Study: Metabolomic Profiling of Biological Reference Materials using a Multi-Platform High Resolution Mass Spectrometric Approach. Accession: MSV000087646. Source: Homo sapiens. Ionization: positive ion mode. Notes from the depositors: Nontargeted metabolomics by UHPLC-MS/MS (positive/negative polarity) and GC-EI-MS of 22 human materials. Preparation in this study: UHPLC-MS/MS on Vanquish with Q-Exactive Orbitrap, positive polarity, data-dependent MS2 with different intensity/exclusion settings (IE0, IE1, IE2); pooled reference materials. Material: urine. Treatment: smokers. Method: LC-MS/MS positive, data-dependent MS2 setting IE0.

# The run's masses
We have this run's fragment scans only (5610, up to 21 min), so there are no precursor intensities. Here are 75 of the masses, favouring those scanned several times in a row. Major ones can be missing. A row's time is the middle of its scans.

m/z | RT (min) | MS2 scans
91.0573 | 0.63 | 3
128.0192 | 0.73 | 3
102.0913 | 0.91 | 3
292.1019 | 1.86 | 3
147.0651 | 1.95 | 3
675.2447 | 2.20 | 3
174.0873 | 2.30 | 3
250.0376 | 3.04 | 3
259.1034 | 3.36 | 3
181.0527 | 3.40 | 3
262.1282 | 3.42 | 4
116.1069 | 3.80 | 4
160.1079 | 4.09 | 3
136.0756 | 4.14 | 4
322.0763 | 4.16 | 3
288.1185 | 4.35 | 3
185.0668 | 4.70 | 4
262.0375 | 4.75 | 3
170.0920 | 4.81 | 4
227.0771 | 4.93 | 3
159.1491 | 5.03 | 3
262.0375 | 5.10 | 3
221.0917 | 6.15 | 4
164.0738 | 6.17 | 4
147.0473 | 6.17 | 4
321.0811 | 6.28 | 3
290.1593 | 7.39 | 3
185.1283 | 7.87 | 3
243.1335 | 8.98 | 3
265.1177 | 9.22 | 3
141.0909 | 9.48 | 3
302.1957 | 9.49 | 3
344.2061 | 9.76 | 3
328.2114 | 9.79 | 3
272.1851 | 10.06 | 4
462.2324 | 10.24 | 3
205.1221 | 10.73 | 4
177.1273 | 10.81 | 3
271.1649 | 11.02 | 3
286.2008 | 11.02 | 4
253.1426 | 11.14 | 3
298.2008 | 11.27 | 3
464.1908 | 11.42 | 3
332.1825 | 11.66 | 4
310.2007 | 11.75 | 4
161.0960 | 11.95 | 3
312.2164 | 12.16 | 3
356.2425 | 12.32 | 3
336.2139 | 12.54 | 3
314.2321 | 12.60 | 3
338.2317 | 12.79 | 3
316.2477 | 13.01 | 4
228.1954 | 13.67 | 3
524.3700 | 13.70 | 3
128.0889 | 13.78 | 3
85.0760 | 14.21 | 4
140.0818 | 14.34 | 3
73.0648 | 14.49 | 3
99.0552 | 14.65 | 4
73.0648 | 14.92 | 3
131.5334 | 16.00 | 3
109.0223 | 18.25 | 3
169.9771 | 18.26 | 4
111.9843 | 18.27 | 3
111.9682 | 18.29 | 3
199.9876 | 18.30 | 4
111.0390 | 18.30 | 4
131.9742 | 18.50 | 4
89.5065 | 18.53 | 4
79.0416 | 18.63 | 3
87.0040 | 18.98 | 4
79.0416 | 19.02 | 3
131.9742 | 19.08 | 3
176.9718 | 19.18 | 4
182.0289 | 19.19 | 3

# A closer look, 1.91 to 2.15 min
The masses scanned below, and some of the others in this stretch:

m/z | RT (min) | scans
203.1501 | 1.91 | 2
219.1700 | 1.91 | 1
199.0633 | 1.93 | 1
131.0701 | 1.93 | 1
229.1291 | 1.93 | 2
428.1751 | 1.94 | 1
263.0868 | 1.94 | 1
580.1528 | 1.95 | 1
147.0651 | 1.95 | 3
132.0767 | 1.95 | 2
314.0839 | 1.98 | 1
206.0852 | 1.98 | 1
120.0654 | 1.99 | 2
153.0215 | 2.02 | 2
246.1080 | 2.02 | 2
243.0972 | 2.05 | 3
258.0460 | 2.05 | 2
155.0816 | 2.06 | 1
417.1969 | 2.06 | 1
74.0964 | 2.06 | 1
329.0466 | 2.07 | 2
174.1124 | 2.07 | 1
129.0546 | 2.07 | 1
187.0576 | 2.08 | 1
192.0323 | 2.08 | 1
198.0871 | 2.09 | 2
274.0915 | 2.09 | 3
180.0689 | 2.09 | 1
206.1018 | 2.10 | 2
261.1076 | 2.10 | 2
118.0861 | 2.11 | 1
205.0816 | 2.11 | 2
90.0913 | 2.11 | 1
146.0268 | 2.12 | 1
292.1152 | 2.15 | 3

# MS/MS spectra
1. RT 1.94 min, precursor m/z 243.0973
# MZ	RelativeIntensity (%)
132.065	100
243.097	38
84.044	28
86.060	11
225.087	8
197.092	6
Likely formula C10H14N2O5 ([M+H]+, ion C10H15N2O5+). Estimated probability 0.97.
Chance of each structure for C10H14N2O5 [M+H]+: O=C1CCC(C(=O)N2CC(O)CC2C(=O)O)N1 (in silico), p=0.17; other, p=0.83
Peak assignments: 243.097: C10H15N2O5+ precursor; 225.087: C10H13N2O4+ (H2O lost); 197.092: C9H13N2O3+ (CH2O2 lost); 132.065: C5H10NO3+; 86.060: C4H8NO+; 84.044: C4H6NO+

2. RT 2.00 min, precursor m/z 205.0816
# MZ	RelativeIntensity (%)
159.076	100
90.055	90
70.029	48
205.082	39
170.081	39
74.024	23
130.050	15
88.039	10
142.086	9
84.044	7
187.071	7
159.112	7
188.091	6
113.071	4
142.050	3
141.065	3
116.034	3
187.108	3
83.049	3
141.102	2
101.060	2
Likely formula C7H12N2O5 ([M+H]+, ion C7H13N2O5+). Estimated probability 0.98.
Chance of each structure for C7H12N2O5 [M+H]+: beta-aspartyl-alanine, CC(NC(=O)CC(N)C(=O)O)C(=O)O, p=0.35; aspartylalanine, CC(NC(=O)C(N)CC(=O)O)C(=O)O, p=0.07; other, p=0.58
Peak assignments: 205.082: C7H13N2O5+ precursor; 187.071: C7H11N2O4+ (H2O lost); 159.076: C6H11N2O3+ (CH2O2 lost); 130.050: C5H8NO3+ (C2H5NO2 lost); 90.055: C3H8NO2+; 88.039: C3H6NO2+; 84.044: C4H6NO+; 74.024: C2H4NO2+; 70.029: C3H4NO+

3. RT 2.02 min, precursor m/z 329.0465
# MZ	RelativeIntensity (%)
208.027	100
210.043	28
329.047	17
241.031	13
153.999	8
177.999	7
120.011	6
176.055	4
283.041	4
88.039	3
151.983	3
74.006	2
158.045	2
Likely formula C9H16N2O7S2 ([M+H]+, ion C9H17N2O7S2+). Estimated probability 0.99. Class: Carboxylic acids and derivatives.
Chance of each structure for C9H16N2O7S2 [M+H]+: NC(CSSCC(NC(=O)C(O)CO)C(=O)O)C(=O)O, p=0.19; NC(CSSCC(N)C(=O)OCC(O)C(=O)O)C(=O)O (in silico), p=0.05; other, p=0.76
Peak assignments: 329.047: C9H17N2O7S2+ precursor; 283.041: C8H15N2O5S2+ (CH2O2 lost); 241.031: C6H13N2O4S2+ (C3H4O3 lost); 210.043: C6H12NO5S+; 208.027: C6H10NO5S+; 153.999: C3H8NO2S2+; 120.011: C3H6NO2S+

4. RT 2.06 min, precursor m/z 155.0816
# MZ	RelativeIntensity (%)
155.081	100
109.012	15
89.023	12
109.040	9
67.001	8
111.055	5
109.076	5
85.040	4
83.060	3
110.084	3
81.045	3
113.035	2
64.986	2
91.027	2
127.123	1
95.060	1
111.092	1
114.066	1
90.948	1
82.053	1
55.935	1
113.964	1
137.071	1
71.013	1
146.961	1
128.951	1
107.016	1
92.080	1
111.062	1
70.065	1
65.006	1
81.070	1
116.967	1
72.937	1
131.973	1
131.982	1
Ion formula probably C7H11N2O2+.

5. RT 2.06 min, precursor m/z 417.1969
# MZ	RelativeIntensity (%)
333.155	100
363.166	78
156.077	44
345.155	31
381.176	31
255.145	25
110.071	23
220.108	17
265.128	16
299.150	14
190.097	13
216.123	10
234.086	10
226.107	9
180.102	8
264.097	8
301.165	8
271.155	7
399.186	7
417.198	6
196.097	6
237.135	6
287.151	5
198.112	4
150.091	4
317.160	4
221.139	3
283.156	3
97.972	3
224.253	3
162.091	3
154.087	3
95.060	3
Likely formula C17H28N4O8 ([M+H]+, ion C17H29N4O8+). Estimated probability 0.96.
Chance of each structure for C17H28N4O8 [M+H]+: CC(C)C(NCC(=O)C(O)C(O)C(O)CO)C(=O)NC(Cc1cnc[nH]1)C(=O)O (in silico), p=0.09; CC(C)C(NCC1(O)OCC(O)C(O)C1O)C(=O)NC(Cc1cnc[nH]1)C(=O)O, p=0.08; CC(C)C(NCC1(O)OC(CO)C(O)C1O)C(=O)NC(Cc1cnc[nH]1)C(=O)O, p=0.06; other, p=0.77
Peak assignments: 417.198: C17H29N4O8+ precursor; 399.186: C17H27N4O7+ (H2O lost); 381.176: C17H25N4O6+ (2 H2O lost); 363.166: C17H23N4O5+ (3 H2O lost); 299.150: C16H19N4O2+; 287.151: C15H19N4O2+; 255.145: C11H19N4O3+; 237.135: C11H17N4O2+; 226.107: C11H16NO4+; 220.108: C11H14N3O2+; 216.123: C10H18NO4+; 198.112: C10H16NO3+; 196.097: C10H14NO3+; 190.097: C10H12N3O+; 180.102: C10H14NO2+; 156.077: C6H10N3O2+; 150.091: C9H12NO+; 110.071: C5H8N3+

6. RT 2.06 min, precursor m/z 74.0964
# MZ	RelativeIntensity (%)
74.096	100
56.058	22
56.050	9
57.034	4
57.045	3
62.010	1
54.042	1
Ion formula probably C4H12N+.

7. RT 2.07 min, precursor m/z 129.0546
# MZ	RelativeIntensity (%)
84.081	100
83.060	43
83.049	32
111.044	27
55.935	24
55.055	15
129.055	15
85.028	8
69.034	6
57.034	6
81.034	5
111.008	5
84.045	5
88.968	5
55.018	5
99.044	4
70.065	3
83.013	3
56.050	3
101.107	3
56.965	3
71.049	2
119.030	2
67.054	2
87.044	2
Mass differences fit H2O to 111.044, CH2O2 to 83.049, C2H2O3 to 55.055. Small ions: 111.044 C6H7O2+, 85.028 C4H5O2+, 84.045 C4H6NO+, 83.060 C4H7N2+, 83.049 C5H7O+, 81.034 C5H5O+, 69.034 C4H5O+, 57.034 C3H5O+, 55.055 C4H7+. No formula scored well. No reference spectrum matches.

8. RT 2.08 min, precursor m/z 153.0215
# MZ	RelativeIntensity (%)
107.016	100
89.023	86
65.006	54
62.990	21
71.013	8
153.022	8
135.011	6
Likely formula C4H8O4S ([M+H]+, ion C4H9O4S+). Estimated probability 0.99.
Chance of each structure for C4H8O4S [M+H]+: 2-hydroxy-3-methylsulfinylpropanoic acid, C[S+]([O-])CC(O)C(=O)O (in silico), p=0.20; 3-Hydroxy-3-(methyl-sulphinyl)-propanoic acid, C[S+]([O-])C(O)CC(=O)O, p=0.05; other, p=0.75
Peak assignments: 153.022: C4H9O4S+ precursor; 135.011: C4H7O3S+ (H2O lost); 107.016: C3H7O2S+ (CH2O2 lost); 89.023: C3H5O3+ (CH4OS lost); 71.013: C3H3O2+; 65.006: CH5OS+ (C3H4O3 lost); 62.990: CH3OS+ (C3H6O3 lost)

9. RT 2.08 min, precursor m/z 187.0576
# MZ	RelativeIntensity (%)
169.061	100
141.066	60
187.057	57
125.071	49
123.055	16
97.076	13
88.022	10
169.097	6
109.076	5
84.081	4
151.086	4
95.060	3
Ion formula probably C6H12NaO5+. Another ion of the same compound would help confirm this.

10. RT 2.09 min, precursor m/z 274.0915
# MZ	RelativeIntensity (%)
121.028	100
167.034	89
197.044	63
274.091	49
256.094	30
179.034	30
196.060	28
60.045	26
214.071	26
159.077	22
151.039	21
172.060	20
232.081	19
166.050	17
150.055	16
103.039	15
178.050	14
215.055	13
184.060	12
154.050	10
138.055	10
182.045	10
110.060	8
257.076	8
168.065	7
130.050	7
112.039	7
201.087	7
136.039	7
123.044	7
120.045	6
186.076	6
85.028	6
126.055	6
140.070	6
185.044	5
Neutral formula C11H19NO9 ([M+H-2H2O]+); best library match N-acetylneuraminate, SMILES CC(=O)NC1C(O)CC(O)(C(=O)O)OC1C(O)C(O)CO. Compound class: Organic oxygen compounds > Organooxygen compounds.
Peak assignments: 274.091: C11H16NO7+ precursor; 232.081: C9H14NO6+ (C2H2O lost); 215.055: C9H11O6+ (C2H5NO lost); 214.071: C9H12NO5+ (C2H4O2 lost); 197.044: C9H9O5+ (C2H7NO2 lost); 196.060: C9H10NO4+ (C2H6O3 lost); 185.044: C8H9O5+ (C3H7NO2 lost); 184.060: C8H10NO4+ (C3H6O3 lost); 182.045: C8H8NO4+ (C3H8O3 lost); 179.034: C9H7O4+; 178.050: C9H8NO3+; 172.060: C7H10NO4+; 168.065: C8H10NO3+; 167.034: C8H7O4+; 166.050: C8H8NO3+; 154.050: C7H8NO3+; 151.039: C8H7O3+; 150.055: C8H8NO2+; 140.070: C7H10NO2+; 138.055: C7H8NO2+; 136.039: C7H6NO2+; 130.050: C5H8NO3+; 126.055: C6H8NO2+; 123.044: C7H7O2+; 121.028: C7H5O2+; 120.045: C7H6NO+; 112.039: C5H6NO2+; 110.060: C6H8NO+; 103.039: C4H7O3+; 85.028: C4H5O2+; 60.045: C2H6NO+

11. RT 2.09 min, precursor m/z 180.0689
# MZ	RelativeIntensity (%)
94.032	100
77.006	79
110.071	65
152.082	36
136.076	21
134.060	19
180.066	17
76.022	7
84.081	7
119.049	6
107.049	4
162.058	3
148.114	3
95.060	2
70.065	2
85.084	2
Ion formula probably C6H14NO3S+. The call may need more than this one scan. Estimated probability 0.51.
Peak assignments: 94.032: C2H8NOS+ (C4H6O2 lost); 84.081: C5H10N+ (CH4O3S lost); 77.006: C2H5OS+; 76.022: C2H6NS+

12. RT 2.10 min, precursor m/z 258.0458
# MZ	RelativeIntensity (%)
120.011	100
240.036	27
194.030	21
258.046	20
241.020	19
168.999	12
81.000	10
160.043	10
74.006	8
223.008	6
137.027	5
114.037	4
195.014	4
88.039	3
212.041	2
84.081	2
Likely formula C7H15NO5S2 ([M+H]+, ion C7H16NO5S2+). Estimated probability 1.00. Class: Carboxylic acids and derivatives.
Peak assignments: 258.046: C7H16NO5S2+ precursor; 241.020: C7H13O5S2+ (NH3 lost); 240.036: C7H14NO4S2+ (H2O lost); 223.008: C7H11O4S2+ (H2O + NH3 lost); 194.030: C6H12NO2S2+ (CH2O2 + H2O lost); 168.999: C4H9O3S2+ (C3H7NO2 lost); 160.043: C6H10NO2S+; 137.027: C4H9O3S+; 120.011: C3H6NO2S+; 81.000: CH5O2S+; 74.006: C2H4NS+

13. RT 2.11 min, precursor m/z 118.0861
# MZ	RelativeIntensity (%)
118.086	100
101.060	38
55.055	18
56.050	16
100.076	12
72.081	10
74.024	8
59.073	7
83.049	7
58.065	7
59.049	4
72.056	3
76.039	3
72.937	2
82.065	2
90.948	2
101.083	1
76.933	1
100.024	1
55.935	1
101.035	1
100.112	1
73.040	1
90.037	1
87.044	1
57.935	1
Formula C5H11NO2, ion [M+H]+. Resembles 5-aminopentanoate (C(=O)(O)CCCCN) but not peak for peak; possibly an isomer. Could also be 3-Amino-2,2-dimethylpropanoic acid (CC(C)(CN)C(=O)O).
Peak assignments: 118.086: C5H12NO2+ precursor; 101.060: C5H9O2+ (NH3 lost); 100.076: C5H10NO+ (H2O lost); 83.049: C5H7O+ (H2O + NH3 lost); 82.065: C5H8N+ (2 H2O lost); 72.081: C4H10N+ (CH2O2 lost); 59.049: C3H7O+ (C2H5NO lost); 58.065: C3H8N+ (C2H4O2 lost); 56.050: C3H6N+ (C2H6O2 lost); 55.055: C4H7+ (CH5NO2 lost)

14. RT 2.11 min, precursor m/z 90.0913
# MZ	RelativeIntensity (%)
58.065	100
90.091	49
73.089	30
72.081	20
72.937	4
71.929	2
Likely formula C4H11NO ([M+H]+, ion C4H12NO+). Estimated probability 0.95.
Chance of each structure for C4H11NO [M+H]+: Diethylhydroxylamine, CCN(O)CC, p=0.23; other, p=0.77
Peak assignments: 90.091: C4H12NO+ precursor; 72.081: C4H10N+ (H2O lost); 58.065: C3H8N+ (CH4O lost)

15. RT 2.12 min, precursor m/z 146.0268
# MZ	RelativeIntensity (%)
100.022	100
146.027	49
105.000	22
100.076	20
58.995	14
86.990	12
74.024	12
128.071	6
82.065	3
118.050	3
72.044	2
Composition C5H8NO2S+; not identified further. Estimated probability 1.00. Class: Carboxylic acids and derivatives. May be an in-source fragment.
Peak assignments: 146.027: C5H8NO2S+ precursor; 105.000: C3H5O2S+ (C2H3N lost); 100.022: C4H6NS+ (CH2O2 lost); 86.990: C3H3OS+ (C2H5NO lost); 74.024: C2H4NO2+ (C3H4S lost); 58.995: C2H3S+ (C3H5NO2 lost)

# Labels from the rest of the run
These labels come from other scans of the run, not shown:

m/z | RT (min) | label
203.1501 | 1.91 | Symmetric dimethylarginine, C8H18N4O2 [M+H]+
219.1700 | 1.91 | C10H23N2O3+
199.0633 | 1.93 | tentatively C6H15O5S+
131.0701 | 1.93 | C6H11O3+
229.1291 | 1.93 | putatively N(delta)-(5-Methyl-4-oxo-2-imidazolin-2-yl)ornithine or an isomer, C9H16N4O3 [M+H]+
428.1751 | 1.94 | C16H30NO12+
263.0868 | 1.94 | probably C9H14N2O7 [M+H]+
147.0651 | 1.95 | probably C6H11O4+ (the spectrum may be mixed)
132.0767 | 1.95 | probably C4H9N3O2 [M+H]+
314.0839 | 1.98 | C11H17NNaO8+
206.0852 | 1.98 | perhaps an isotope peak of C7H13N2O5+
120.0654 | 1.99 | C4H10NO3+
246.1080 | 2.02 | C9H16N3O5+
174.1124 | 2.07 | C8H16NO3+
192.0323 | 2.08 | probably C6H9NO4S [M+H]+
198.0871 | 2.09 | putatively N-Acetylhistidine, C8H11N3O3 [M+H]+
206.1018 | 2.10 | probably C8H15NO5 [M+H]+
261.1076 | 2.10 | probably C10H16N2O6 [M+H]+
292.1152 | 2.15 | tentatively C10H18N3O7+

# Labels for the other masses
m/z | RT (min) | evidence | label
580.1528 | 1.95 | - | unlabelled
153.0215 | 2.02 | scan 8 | probably C4H8O4S [M+H]+
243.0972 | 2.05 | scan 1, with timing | probably [M+H-H2O]+ of the molecule that gives 261.1076 (C10H16N2O6)
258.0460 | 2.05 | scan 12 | probably C7H15NO5S2 [M+H]+
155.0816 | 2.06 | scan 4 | tentatively C7H11N2O2+
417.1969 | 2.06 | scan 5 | probably C17H28N4O8 [M+H]+
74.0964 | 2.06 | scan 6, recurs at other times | tentatively C4H12N+ (perhaps background, or a peak's tail)
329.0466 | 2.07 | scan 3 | probably C9H16N2O7S2 [M+H]+
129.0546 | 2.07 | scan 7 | unlabelled
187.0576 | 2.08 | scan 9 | tentatively C6H12NaO5+
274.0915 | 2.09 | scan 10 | putatively N-acetylneuraminate, C11H19NO9 [M+H-2H2O]+
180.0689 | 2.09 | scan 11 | tentatively C6H14NO3S+
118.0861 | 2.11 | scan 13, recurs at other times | tentatively 5-aminopentanoate or an isomer, C5H11NO2 [M+H]+ (perhaps background, or a peak's tail)
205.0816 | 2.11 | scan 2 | probably C7H12N2O5 [M+H]+
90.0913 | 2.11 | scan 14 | probably C4H11NO [M+H]+
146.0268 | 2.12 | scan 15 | C5H8NO2S+

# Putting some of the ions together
- At 2.10 min, 2 masses probably come from one molecule, C10H16N2O6: 261.1076 [M+H]+ and 243.0972 [M+H-H2O]+.